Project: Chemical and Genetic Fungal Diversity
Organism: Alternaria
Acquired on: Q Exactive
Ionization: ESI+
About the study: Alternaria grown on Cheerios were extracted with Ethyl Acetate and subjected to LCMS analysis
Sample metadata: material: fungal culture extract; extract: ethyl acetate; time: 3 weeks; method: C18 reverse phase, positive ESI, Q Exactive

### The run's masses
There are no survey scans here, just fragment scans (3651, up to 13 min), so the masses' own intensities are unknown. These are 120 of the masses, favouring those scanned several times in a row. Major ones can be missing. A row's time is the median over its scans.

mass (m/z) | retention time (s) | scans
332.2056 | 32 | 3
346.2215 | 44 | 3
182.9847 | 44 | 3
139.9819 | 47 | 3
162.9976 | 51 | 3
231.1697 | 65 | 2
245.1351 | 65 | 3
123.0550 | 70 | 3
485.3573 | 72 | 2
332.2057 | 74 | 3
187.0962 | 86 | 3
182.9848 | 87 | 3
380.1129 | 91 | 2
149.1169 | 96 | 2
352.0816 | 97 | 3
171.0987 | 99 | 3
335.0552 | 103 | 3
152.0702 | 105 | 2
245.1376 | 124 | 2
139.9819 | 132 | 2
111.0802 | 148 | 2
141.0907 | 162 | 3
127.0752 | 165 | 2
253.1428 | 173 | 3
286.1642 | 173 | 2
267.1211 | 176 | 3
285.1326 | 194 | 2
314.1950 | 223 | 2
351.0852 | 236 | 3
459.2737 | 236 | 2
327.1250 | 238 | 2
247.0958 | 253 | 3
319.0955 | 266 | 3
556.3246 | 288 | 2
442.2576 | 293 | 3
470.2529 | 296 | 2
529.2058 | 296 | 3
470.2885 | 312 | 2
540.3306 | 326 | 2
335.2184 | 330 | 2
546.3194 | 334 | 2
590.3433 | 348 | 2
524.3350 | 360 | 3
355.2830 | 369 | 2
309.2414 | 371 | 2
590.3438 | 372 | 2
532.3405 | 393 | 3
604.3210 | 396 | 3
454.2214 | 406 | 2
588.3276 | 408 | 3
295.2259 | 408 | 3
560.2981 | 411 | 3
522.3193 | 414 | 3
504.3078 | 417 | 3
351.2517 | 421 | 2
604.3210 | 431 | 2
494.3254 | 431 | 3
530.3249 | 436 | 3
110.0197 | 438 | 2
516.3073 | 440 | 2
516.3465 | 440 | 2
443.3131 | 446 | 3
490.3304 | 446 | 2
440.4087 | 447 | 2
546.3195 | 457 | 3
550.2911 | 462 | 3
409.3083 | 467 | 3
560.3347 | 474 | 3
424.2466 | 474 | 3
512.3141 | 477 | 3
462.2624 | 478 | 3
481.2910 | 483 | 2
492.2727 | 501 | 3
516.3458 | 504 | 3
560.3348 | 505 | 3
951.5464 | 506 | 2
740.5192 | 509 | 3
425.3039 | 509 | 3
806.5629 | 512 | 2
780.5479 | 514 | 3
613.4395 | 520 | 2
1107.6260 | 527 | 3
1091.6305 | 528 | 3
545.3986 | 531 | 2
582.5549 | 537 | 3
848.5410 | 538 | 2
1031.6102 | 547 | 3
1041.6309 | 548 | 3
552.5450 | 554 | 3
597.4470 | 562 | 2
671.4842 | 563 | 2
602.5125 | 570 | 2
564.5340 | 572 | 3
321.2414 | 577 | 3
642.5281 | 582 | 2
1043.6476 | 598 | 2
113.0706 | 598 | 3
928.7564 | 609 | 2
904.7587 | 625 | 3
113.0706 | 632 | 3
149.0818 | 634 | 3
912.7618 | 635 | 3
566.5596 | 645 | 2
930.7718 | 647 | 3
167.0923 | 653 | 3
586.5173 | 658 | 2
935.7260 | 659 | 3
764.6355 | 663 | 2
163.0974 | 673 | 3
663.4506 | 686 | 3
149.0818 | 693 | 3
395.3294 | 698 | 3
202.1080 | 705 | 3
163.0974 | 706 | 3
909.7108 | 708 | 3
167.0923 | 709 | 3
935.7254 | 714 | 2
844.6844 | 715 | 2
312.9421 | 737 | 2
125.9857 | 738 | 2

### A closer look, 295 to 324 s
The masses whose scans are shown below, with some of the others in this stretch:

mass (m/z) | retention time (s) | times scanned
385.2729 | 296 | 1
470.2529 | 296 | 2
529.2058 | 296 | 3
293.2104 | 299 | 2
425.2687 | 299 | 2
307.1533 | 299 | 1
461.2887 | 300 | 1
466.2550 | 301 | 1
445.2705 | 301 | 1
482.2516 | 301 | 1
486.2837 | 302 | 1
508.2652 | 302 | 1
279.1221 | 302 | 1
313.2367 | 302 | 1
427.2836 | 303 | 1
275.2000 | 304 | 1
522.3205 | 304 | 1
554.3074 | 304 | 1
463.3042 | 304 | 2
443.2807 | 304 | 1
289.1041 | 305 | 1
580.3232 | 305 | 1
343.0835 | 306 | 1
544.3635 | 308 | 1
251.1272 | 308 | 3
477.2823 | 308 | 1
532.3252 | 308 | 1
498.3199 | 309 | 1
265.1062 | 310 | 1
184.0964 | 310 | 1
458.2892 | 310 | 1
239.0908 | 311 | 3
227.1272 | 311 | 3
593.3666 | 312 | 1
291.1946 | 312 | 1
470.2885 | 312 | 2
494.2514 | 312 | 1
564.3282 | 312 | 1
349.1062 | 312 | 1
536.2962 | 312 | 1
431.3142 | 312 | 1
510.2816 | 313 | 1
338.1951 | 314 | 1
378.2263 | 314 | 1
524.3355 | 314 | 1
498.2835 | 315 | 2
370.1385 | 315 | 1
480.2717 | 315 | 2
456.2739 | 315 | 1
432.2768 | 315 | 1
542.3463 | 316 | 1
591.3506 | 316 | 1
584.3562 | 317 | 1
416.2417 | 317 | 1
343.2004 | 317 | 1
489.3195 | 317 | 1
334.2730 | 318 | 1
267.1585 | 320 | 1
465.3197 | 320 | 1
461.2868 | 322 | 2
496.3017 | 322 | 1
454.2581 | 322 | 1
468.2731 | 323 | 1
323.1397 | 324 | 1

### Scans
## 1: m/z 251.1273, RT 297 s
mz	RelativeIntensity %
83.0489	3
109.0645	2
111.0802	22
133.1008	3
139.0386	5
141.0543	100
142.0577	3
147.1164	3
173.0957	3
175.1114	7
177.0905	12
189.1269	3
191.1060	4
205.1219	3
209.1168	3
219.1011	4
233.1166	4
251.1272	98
Likely formula C14H18O4 ([M+H]+, ion C14H19O4+).
Peak assignments: 111.0802 C7H11O+; 139.0386 C7H7O3+; 141.0543 C7H9O3+; 175.1114 C12H15O+; 177.0905 C11H13O2+; 191.1060 C12H15O2+; 233.1166 C14H17O3+; 251.1272 precursor

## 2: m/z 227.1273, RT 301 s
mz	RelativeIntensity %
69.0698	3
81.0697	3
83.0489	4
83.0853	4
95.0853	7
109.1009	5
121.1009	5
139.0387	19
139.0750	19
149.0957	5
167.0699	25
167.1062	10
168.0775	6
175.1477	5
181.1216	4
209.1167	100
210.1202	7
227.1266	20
Likely formula C12H18O4 ([M+H]+, ion C12H19O4+). Class: Pyrans.
Ranked candidates for C12H18O4 [M+H]+: Scopupyrone, COc1cc(C(C)CC(C)O)oc(=O)c1C, p=0.31; other, p=0.69
Peak assignments: 95.0853 C7H11+; 109.1009 C8H13+; 139.0387 C7H7O3+; 139.0750 C8H11O2+; 149.0957 C10H13O+; 167.0699 C9H11O3+; 167.1062 C10H15O2+; 209.1167 C12H17O3+; 227.1266 precursor

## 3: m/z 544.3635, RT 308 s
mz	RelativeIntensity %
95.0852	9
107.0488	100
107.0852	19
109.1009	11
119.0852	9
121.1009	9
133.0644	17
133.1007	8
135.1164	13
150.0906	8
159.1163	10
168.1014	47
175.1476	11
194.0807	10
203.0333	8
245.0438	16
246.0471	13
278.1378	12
Ion formula probably C32H50NO6+.
Peak assignments: 95.0852 C7H11+; 107.0488 C7H7O+; 107.0852 C8H11+; 109.1009 C8H13+; 119.0852 C9H11+; 133.0644 C9H9O+; 135.1164 C10H15+; 150.0906 C9H12NO+; 159.1163 C12H15+; 168.1014 C9H14NO2+; 175.1476 C13H19+; 194.0807 C10H12NO3+; 203.0333 C11H7O4+; 245.0438 C13H9O5+; 278.1378 C15H20NO4+

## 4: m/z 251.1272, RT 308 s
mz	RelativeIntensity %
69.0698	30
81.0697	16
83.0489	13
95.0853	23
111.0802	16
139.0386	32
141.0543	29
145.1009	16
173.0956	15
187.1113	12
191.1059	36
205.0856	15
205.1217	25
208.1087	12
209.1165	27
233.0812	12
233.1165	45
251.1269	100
The ion is C14H19O4+.
Peak assignments: 69.0698 C5H9+; 81.0697 C6H9+; 83.0489 C5H7O+; 95.0853 C7H11+; 111.0802 C7H11O+; 139.0386 C7H7O3+; 141.0543 C7H9O3+; 145.1009 C11H13+; 173.0956 C12H13O+; 187.1113 C13H15O+; 191.1059 C12H15O2+; 205.0856 C12H13O3+; 205.1217 C13H17O2+; 208.1087 C12H16O3+•; 209.1165 C12H17O3+; 233.1165 C14H17O3+; 251.1269 precursor

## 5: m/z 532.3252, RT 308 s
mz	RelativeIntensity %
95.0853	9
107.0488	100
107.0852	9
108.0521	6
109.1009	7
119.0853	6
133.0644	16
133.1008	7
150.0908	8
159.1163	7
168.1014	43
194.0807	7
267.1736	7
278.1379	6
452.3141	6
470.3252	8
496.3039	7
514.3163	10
Likely formula C30H45NO7 ([M+H]+, ion C30H46NO7+).
Peak assignments: 95.0853 C7H11+; 107.0488 C7H7O+; 107.0852 C8H11+; 109.1009 C8H13+; 119.0853 C9H11+; 133.0644 C9H9O+; 150.0908 C9H12NO+; 159.1163 C12H15+; 168.1014 C9H14NO2+; 194.0807 C10H12NO3+; 267.1736 C19H23O+; 278.1379 C15H20NO4+; 452.3141 C29H42NO3+; 470.3252 C29H44NO4+; 496.3039 C30H42NO5+; 514.3163 C30H44NO6+

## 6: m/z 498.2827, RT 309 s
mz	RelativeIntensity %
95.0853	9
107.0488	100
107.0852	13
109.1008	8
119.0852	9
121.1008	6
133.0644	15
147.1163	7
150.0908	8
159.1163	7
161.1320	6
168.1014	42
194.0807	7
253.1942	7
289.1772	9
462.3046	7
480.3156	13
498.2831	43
Likely formula C29H39NO6 ([M+H]+, ion C29H40NO6+).
Peak assignments: 95.0853 C7H11+; 107.0488 C7H7O+; 107.0852 C8H11+; 109.1008 C8H13+; 119.0852 C9H11+; 133.0644 C9H9O+; 150.0908 C9H12NO+; 159.1163 C12H15+; 161.1320 C12H17+; 168.1014 C9H14NO2+; 194.0807 C10H12NO3+; 253.1942 C19H25+; 498.2831 precursor

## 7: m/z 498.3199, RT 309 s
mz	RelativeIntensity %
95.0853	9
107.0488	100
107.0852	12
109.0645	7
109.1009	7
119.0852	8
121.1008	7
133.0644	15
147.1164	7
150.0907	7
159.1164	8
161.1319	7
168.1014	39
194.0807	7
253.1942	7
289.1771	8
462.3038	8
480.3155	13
Ion formula probably C30H44NO5+. Another ion of the same compound would help confirm this.
Peak assignments: 95.0853 C7H11+; 107.0488 C7H7O+; 107.0852 C8H11+; 109.0645 C7H9O+; 109.1009 C8H13+; 119.0852 C9H11+; 133.0644 C9H9O+; 150.0907 C9H12NO+; 159.1164 C12H15+; 161.1319 C12H17+; 168.1014 C9H14NO2+; 194.0807 C10H12NO3+; 253.1942 C19H25+

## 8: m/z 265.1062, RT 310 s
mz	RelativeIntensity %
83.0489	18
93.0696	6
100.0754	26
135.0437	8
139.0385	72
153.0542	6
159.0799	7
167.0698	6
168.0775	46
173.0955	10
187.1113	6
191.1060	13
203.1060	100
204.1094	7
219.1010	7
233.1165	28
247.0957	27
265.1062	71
The ion is C14H17O5+.
Peak assignments: 83.0489 C5H7O+; 93.0696 C7H9+; 135.0437 C8H7O2+; 139.0385 C7H7O3+; 153.0542 C8H9O3+; 159.0799 C11H11O+; 167.0698 C9H11O3+; 168.0775 C9H12O3+•; 173.0955 C12H13O+; 187.1113 C13H15O+; 191.1060 C12H15O2+; 203.1060 C13H15O2+; 219.1010 C13H15O3+; 247.0957 C14H15O4+; 265.1062 precursor

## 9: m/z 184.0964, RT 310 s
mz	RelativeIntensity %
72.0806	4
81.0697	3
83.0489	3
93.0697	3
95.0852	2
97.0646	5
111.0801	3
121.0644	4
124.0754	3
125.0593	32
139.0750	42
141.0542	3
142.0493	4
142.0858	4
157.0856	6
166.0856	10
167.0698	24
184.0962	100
Likely formula C9H13NO3 ([M+H]+, ion C9H14NO3+).
Ranked candidates for C9H13NO3 [M+H]+: 3-Aipta, CC(=O)C1=C(O)C(C(C)C)NC1=O, p=0.15; other, p=0.85
Peak assignments: 72.0806 C4H10N+; 81.0697 C6H9+; 83.0489 C5H7O+; 93.0697 C7H9+; 95.0852 C7H11+; 97.0646 C6H9O+; 111.0801 C7H11O+; 121.0644 C8H9O+; 124.0754 C7H10NO+; 125.0593 C7H9O2+; 139.0750 C8H11O2+; 141.0542 C7H9O3+; 142.0493 C6H8NO3+; 142.0858 C7H12NO2+; 157.0856 C8H13O3+; 166.0856 C9H12NO2+; 167.0698 C9H11O3+; 184.0962 precursor

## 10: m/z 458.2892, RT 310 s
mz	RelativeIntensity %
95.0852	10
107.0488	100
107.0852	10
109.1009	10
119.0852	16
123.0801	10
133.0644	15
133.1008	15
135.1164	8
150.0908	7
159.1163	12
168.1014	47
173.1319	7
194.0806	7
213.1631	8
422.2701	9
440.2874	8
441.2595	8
The ion is C27H40NO5+.
Peak assignments: 95.0852 C7H11+; 107.0488 C7H7O+; 107.0852 C8H11+; 109.1009 C8H13+; 119.0852 C9H11+; 123.0801 C8H11O+; 133.0644 C9H9O+; 135.1164 C10H15+; 150.0908 C9H12NO+; 159.1163 C12H15+; 168.1014 C9H14NO2+; 173.1319 C13H17+; 194.0806 C10H12NO3+; 213.1631 C16H21+

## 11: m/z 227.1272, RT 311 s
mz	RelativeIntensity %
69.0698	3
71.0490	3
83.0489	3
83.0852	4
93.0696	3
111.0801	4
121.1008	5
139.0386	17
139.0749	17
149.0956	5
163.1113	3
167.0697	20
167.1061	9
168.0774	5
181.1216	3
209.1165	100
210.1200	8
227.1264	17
Likely formula C12H18O4 ([M+H]+, ion C12H19O4+).
Ranked candidates for C12H18O4 [M+H]+: Scopupyrone, COc1cc(C(C)CC(C)O)oc(=O)c1C, p=0.31; other, p=0.69
Peak assignments: 83.0852 C6H11+; 111.0801 C7H11O+; 139.0386 C7H7O3+; 139.0749 C8H11O2+; 149.0956 C10H13O+; 167.0697 C9H11O3+; 167.1061 C10H15O2+; 209.1165 C12H17O3+; 227.1264 precursor

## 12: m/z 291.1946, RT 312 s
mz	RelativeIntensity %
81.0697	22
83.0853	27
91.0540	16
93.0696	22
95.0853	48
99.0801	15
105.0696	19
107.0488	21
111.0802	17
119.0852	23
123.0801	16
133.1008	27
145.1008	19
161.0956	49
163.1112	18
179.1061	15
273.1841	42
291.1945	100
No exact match. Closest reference: FA 18:4 ([M+H]+ 277.2162), shifted by +13.9793 (+O -H2). 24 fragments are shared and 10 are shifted. That gives C18H26O3 ([M+H]+). Treat the relationship as a lead only.
Peak assignments: 81.0697 C6H9+; 83.0853 C6H11+; 91.0540 C7H7+; 93.0696 C7H9+; 95.0853 C7H11+; 99.0801 C6H11O+; 105.0696 C8H9+; 107.0488 C7H7O+; 111.0802 C7H11O+; 119.0852 C9H11+; 123.0801 C8H11O+; 145.1008 C11H13+; 161.0956 C11H13O+; 163.1112 C11H15O+; 179.1061 C11H15O2+; 273.1841 C18H25O2+; 291.1945 precursor

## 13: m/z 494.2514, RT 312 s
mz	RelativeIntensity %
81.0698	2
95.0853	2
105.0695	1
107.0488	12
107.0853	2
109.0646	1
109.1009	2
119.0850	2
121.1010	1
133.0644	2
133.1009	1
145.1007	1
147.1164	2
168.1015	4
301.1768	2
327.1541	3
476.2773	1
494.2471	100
Fragments with one fitting formula: 145.1007 C11H13+, 119.0850 C9H11+, 109.1009 C8H13+, 109.0646 C7H9O+, 107.0853 C8H11+, 107.0488 C7H7O+, 105.0695 C8H9+, 95.0853 C7H11+, 81.0698 C6H9+. Tentative formulas, best first: C29H36NO6+, score 0.37. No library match.

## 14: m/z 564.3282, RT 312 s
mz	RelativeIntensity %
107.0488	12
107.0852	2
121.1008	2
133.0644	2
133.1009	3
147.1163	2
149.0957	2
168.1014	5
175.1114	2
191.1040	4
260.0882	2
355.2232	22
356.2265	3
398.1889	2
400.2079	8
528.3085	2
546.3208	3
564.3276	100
Fragments with one fitting formula: 149.0957 C10H13O+, 107.0852 C8H11+, 107.0488 C7H7O+. Tentative formulas, best first: C32H47NNaO6+, score 0.09. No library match.

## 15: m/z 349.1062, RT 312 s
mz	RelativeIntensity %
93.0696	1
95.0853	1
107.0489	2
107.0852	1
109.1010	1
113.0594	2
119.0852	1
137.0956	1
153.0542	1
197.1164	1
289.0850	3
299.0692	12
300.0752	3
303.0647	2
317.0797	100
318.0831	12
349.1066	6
Likely formula C21H16O5 ([M+H]+, ion C21H17O5+).
Peak assignments: 299.0692 C20H11O3+; 317.0797 C20H13O4+; 349.1066 precursor

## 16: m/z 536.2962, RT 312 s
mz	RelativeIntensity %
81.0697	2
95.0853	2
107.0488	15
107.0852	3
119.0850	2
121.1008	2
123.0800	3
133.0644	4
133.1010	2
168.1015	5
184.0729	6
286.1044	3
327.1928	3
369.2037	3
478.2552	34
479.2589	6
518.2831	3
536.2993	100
Ion formula probably C30H43NNaO6+. Another ion of the same compound would help confirm this.
Peak assignments: 81.0697 C6H9+; 95.0853 C7H11+; 107.0488 C7H7O+; 107.0852 C8H11+; 119.0850 C9H11+; 123.0800 C8H11O+; 133.0644 C9H9O+; 168.1015 C9H14NO2+; 286.1044 C14H17NNaO4+; 327.1928 C19H28NaO3+; 478.2552 C27H37NNaO5+; 536.2993 precursor

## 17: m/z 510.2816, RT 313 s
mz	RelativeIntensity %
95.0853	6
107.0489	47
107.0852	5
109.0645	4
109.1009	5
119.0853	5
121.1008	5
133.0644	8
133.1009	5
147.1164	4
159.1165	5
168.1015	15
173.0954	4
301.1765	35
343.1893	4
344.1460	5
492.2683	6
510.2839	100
Ion formula probably C30H40NO6+. This scan alone may not settle the call.
Peak assignments: 95.0853 C7H11+; 107.0489 C7H7O+; 107.0852 C8H11+; 109.0645 C7H9O+; 109.1009 C8H13+; 119.0853 C9H11+; 133.0644 C9H9O+; 159.1165 C12H15+; 168.1015 C9H14NO2+; 173.0954 C12H13O+; 343.1893 C21H27O4+; 510.2839 precursor

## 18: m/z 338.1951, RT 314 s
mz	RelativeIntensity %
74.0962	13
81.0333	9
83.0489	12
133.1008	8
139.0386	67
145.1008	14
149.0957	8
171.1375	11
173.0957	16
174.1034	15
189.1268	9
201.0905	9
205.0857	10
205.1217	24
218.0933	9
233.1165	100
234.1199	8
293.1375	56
The ion is C18H28NO5+.
Peak assignments: 81.0333 C5H5O+; 83.0489 C5H7O+; 139.0386 C7H7O3+; 145.1008 C11H13+; 149.0957 C10H13O+; 171.1375 C10H19O2+; 173.0957 C12H13O+; 174.1034 C12H14O+•; 189.1268 C13H17O+; 205.0857 C12H13O3+; 205.1217 C13H17O2+; 233.1165 C14H17O3+; 293.1375 C16H21O5+

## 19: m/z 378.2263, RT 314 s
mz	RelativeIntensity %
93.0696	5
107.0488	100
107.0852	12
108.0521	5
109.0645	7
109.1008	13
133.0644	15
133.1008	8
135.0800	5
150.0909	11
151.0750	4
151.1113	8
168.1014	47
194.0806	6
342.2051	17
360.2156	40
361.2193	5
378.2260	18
The ion is C21H32NO5+. Class: Benzene and substituted derivatives.
Peak assignments: 93.0696 C7H9+; 107.0488 C7H7O+; 107.0852 C8H11+; 109.0645 C7H9O+; 109.1008 C8H13+; 133.0644 C9H9O+; 135.0800 C9H11O+; 150.0909 C9H12NO+; 151.0750 C9H11O2+; 151.1113 C10H15O+; 168.1014 C9H14NO2+; 194.0806 C10H12NO3+; 342.2051 C21H28NO3+; 360.2156 C21H30NO4+; 378.2260 precursor

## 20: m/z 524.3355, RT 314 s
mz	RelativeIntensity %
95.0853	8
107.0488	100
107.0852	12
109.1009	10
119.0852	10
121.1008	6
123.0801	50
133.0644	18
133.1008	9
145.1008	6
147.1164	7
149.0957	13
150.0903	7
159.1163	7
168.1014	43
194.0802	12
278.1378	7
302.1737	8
The ion is C32H46NO5+.
Peak assignments: 95.0853 C7H11+; 107.0488 C7H7O+; 107.0852 C8H11+; 109.1009 C8H13+; 119.0852 C9H11+; 123.0801 C8H11O+; 133.0644 C9H9O+; 145.1008 C11H13+; 149.0957 C10H13O+; 150.0903 C9H12NO+; 159.1163 C12H15+; 168.1014 C9H14NO2+; 194.0802 C10H12NO3+; 278.1378 C15H20NO4+; 302.1737 C18H24NO3+

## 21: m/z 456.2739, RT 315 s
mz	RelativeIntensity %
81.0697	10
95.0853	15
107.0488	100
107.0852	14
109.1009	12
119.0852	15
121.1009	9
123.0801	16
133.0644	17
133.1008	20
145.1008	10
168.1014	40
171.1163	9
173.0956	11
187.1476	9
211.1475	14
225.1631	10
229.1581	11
The ion is C27H38NO5+.
Peak assignments: 81.0697 C6H9+; 95.0853 C7H11+; 107.0488 C7H7O+; 107.0852 C8H11+; 109.1009 C8H13+; 119.0852 C9H11+; 123.0801 C8H11O+; 133.0644 C9H9O+; 145.1008 C11H13+; 168.1014 C9H14NO2+; 171.1163 C13H15+; 173.0956 C12H13O+; 187.1476 C14H19+; 211.1475 C16H19+; 225.1631 C17H21+; 229.1581 C16H21O+

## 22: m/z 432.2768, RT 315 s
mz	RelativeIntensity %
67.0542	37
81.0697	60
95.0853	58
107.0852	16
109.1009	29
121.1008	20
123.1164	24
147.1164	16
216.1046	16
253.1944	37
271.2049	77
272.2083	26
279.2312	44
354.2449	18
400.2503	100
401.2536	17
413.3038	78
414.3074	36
Likely formula C22H41NO5S ([M+H]+, ion C22H42NO5S+).
Peak assignments: 67.0542 C5H7+; 81.0697 C6H9+; 95.0853 C7H11+; 107.0852 C8H11+; 109.1009 C8H13+; 123.1164 C9H15+; 216.1046 C10H18NO2S+; 253.1944 C19H25+; 271.2049 C19H27O+; 279.2312 C18H31O2+; 354.2449 C20H36NO2S+; 400.2503 C21H38NO4S+

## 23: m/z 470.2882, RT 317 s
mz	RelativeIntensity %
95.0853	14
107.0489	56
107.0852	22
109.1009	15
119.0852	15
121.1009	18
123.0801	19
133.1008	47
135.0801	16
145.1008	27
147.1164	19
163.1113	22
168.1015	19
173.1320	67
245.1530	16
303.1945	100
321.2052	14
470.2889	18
Likely formula C28H39NO5 ([M+H]+, ion C28H40NO5+).
Peak assignments: 95.0853 C7H11+; 107.0489 C7H7O+; 107.0852 C8H11+; 109.1009 C8H13+; 119.0852 C9H11+; 123.0801 C8H11O+; 135.0801 C9H11O+; 145.1008 C11H13+; 163.1113 C11H15O+; 168.1015 C9H14NO2+; 173.1320 C13H17+; 245.1530 C16H21O2+; 303.1945 C19H27O3+; 321.2052 C19H29O4+; 470.2889 precursor

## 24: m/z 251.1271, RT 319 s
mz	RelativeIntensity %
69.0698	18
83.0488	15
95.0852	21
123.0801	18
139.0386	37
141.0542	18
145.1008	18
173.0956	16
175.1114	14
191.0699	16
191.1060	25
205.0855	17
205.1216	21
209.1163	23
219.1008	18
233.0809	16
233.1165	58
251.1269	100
The ion is C14H19O4+.
Peak assignments: 69.0698 C5H9+; 83.0488 C5H7O+; 95.0852 C7H11+; 123.0801 C8H11O+; 139.0386 C7H7O3+; 141.0542 C7H9O3+; 145.1008 C11H13+; 173.0956 C12H13O+; 175.1114 C12H15O+; 191.0699 C11H11O3+; 191.1060 C12H15O2+; 205.0855 C12H13O3+; 205.1216 C13H17O2+; 209.1163 C12H17O3+; 219.1008 C13H15O3+; 233.1165 C14H17O3+; 251.1269 precursor

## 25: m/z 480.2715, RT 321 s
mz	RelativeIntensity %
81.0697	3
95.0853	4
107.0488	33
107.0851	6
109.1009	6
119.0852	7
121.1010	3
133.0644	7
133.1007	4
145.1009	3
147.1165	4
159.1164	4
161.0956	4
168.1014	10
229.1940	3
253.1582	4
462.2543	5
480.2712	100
Appears at about the same time as scan 6, and together they fit one molecule, C29H39NO6, as [M+H]+ there and [M+H-H2O]+ here. The ion is then C29H38NO5+.
Peak assignments: 81.0697 C6H9+; 95.0853 C7H11+; 107.0488 C7H7O+; 107.0851 C8H11+; 109.1009 C8H13+; 119.0852 C9H11+; 133.0644 C9H9O+; 145.1009 C11H13+; 159.1164 C12H15+; 161.0956 C11H13O+; 168.1014 C9H14NO2+; 229.1940 C17H25+; 253.1582 C18H21O+; 480.2712 precursor

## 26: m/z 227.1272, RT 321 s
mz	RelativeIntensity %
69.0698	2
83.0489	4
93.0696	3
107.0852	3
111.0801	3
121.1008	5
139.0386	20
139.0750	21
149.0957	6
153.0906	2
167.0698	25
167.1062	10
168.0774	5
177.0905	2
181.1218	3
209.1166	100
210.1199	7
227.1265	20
Likely formula C12H18O4 ([M+H]+, ion C12H19O4+).
Ranked candidates for C12H18O4 [M+H]+: Scopupyrone, COc1cc(C(C)CC(C)O)oc(=O)c1C, p=0.31; other, p=0.69
Peak assignments: 139.0386 C7H7O3+; 139.0750 C8H11O2+; 149.0957 C10H13O+; 167.0698 C9H11O3+; 167.1062 C10H15O2+; 209.1166 C12H17O3+; 227.1265 precursor

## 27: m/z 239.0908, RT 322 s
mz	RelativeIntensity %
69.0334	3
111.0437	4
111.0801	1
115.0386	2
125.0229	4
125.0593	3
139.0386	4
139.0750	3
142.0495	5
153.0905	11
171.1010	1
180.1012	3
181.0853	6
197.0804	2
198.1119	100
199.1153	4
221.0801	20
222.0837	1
Likely formula C12H14O5 ([M+H]+, ion C12H15O5+). Much of the strong signal is not assigned to this ion.

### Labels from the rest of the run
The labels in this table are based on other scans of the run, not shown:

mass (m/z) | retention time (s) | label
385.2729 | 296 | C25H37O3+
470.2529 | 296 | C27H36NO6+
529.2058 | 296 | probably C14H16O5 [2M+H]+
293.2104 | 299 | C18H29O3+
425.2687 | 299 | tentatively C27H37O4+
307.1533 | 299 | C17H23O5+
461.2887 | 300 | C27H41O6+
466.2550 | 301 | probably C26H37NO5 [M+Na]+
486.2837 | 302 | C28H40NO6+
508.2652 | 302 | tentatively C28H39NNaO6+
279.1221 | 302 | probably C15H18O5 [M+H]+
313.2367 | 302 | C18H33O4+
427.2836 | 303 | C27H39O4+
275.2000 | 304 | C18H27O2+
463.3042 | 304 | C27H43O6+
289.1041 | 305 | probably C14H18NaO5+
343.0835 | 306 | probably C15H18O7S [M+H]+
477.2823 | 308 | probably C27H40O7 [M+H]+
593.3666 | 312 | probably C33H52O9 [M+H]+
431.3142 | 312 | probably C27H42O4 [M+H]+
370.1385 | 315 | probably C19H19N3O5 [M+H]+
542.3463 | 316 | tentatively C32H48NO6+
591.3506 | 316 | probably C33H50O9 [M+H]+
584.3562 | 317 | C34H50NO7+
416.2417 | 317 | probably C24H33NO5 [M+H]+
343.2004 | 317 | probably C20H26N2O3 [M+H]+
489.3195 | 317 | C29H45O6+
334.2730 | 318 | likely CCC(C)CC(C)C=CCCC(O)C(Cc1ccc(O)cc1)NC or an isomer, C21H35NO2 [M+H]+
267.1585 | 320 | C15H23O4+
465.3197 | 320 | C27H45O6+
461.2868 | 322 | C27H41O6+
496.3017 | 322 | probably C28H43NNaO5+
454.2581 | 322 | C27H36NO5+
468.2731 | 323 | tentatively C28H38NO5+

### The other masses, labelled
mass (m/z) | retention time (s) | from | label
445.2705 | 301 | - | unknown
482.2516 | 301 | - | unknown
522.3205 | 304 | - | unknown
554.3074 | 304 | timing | probably [M+Na]+ of the molecule that gives 532.3252 (C30H45NO7)
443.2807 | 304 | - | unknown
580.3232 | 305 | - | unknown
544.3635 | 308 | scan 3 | tentatively C32H50NO6+
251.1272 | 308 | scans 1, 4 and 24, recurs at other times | probably C14H18O4 [M+H]+ (perhaps background, or a peak's tail)
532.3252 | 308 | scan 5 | probably C30H45NO7 [M+H]+
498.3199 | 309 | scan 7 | tentatively C30H44NO5+
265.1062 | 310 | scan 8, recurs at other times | C14H17O5+ (perhaps background, or a peak's tail)
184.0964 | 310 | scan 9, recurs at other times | probably C9H13NO3 [M+H]+ (perhaps background, or a peak's tail)
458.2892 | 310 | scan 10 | C27H40NO5+
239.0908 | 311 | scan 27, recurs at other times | probably C12H14O5 [M+H]+ (the spectrum may be mixed) (perhaps background, or a peak's tail)
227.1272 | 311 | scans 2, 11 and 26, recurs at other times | probably C12H18O4 [M+H]+ (perhaps background, or a peak's tail)
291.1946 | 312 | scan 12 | probably C18H26O3 [M+H]+
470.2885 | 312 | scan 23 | probably C28H39NO5 [M+H]+
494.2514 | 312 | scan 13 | unknown
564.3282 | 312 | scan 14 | unknown
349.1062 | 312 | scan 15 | probably C21H16O5 [M+H]+
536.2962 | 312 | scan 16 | tentatively C30H43NNaO6+
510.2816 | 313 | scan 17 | tentatively C30H40NO6+
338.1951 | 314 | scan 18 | C18H28NO5+
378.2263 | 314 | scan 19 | C21H32NO5+
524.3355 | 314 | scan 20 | C32H46NO5+
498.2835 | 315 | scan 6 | probably C29H39NO6 [M+H]+
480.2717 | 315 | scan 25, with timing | probably [M+H-H2O]+ of the molecule that gives 498.2835 (C29H39NO6)
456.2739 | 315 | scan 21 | C27H38NO5+
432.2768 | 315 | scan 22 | probably C22H41NO5S [M+H]+
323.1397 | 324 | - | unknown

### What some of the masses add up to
- At 308 s, 2 masses probably come from one molecule, C30H45NO7: 532.3252 [M+H]+ and 554.3074 [M+Na]+.
- At 315 s, 2 masses probably come from one molecule, C29H39NO6: 498.2835 [M+H]+ and 480.2717 [M+H-H2O]+.